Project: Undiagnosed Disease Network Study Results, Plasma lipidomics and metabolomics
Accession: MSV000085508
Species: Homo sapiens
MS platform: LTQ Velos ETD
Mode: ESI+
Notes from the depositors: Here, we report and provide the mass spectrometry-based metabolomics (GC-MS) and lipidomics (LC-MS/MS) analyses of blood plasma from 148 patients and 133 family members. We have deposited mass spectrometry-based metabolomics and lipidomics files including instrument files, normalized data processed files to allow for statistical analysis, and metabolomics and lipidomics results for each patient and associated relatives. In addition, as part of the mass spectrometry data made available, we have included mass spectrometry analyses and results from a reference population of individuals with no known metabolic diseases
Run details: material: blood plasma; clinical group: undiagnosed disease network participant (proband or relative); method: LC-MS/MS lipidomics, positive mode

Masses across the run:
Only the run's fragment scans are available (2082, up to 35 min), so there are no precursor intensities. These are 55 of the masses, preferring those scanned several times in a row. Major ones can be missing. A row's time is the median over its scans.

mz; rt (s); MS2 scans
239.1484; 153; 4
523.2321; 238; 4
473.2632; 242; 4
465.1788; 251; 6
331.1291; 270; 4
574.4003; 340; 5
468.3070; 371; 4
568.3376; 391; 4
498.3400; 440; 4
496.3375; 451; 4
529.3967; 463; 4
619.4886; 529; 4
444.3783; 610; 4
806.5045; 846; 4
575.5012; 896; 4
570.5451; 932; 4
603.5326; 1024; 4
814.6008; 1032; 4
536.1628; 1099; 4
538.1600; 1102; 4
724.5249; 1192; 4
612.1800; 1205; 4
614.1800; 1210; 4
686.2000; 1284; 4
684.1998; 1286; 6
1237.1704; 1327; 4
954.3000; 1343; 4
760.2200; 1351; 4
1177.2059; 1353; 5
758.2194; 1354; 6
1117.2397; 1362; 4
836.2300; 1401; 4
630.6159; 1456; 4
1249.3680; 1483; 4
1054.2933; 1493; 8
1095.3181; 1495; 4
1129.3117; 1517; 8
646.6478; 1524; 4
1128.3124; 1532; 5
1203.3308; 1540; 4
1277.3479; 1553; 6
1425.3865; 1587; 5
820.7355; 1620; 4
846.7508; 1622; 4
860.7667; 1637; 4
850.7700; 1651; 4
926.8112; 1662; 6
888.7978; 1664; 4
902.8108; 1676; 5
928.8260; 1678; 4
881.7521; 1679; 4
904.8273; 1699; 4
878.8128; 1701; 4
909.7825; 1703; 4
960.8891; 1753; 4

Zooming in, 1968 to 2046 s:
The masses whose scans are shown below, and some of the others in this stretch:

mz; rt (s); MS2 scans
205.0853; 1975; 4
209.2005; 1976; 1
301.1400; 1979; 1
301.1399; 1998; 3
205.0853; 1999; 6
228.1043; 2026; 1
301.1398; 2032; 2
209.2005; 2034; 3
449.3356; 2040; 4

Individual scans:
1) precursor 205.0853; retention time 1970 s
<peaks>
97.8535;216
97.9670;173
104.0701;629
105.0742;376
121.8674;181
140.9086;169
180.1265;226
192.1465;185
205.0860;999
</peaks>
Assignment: Best ion formula, uncertain: C12H13O3+. This scan alone may not settle the call.

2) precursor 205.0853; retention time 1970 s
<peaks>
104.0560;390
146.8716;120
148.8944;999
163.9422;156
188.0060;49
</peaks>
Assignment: Best ion formula, uncertain: C12H13O3+. This scan alone may not settle the call. Some main peaks are unassigned, so the spectrum may be mixed.

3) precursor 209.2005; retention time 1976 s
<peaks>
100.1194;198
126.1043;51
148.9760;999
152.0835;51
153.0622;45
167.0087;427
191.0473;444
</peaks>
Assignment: Reads as siloxane background ion. This scan alone may not settle the call.

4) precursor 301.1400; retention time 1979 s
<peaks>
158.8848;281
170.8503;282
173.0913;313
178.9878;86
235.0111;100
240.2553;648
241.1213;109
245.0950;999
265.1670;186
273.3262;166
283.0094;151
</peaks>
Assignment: Best ion formula, uncertain: C16H22NaO4+. This scan alone may not settle the call.

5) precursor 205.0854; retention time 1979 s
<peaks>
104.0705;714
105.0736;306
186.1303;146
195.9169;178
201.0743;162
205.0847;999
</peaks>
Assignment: Best ion formula, uncertain: C12H13O3+. This scan alone may not settle the call.

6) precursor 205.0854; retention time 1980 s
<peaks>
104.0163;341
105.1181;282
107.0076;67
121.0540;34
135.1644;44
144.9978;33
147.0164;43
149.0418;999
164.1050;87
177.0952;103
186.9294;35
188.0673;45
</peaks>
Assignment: Best ion formula, uncertain: C12H13O3+. This scan alone may not settle the call. Some main peaks are unassigned, so the spectrum may be mixed.

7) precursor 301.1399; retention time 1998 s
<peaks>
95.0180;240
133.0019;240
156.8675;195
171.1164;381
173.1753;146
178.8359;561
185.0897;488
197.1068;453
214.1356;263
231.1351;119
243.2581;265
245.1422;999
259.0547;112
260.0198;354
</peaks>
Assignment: Best ion formula, uncertain: C16H22NaO4+. This scan alone may not settle the call.

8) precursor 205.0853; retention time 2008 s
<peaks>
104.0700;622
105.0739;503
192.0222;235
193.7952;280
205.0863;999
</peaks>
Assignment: Best ion formula, uncertain: C12H13O3+. This scan alone may not settle the call.

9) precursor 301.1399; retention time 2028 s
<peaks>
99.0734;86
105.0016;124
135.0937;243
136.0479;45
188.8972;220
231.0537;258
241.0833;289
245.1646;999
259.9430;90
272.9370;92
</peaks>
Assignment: Best ion formula, uncertain: C16H22NaO4+. This scan alone may not settle the call.

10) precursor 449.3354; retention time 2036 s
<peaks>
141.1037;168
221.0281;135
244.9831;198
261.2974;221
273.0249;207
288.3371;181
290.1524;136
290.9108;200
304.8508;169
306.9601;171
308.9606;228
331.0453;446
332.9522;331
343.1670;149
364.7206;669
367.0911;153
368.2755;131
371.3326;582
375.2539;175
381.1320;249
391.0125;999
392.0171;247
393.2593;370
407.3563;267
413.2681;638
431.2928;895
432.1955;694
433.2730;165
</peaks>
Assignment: Best ion formula, uncertain: C26H45N2O4+. This scan alone may not settle the call. Some main peaks are unassigned, so the spectrum may be mixed.

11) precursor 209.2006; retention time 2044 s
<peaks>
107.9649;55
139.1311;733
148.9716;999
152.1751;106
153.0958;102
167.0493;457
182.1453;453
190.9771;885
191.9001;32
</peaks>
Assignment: Reads as siloxane background ion. This scan alone may not settle the call.

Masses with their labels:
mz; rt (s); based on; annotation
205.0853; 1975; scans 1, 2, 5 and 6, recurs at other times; tentatively C12H13O3+ (perhaps background, or a peak's tail)
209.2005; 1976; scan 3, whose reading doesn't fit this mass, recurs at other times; unassigned (perhaps background, or a peak's tail)
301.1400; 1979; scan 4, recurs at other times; tentatively C16H22NaO4+ (perhaps background, or a peak's tail)
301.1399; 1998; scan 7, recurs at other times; tentatively C16H22NaO4+ (perhaps background, or a peak's tail)
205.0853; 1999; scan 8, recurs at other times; tentatively C12H13O3+ (perhaps background, or a peak's tail)
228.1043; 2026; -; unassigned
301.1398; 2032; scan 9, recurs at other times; tentatively C16H22NaO4+ (perhaps background, or a peak's tail)
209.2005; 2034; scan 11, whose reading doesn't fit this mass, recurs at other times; unassigned (perhaps background, or a peak's tail)
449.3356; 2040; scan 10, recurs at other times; tentatively C26H45N2O4+ (the spectrum may be mixed) (perhaps background, or a peak's tail)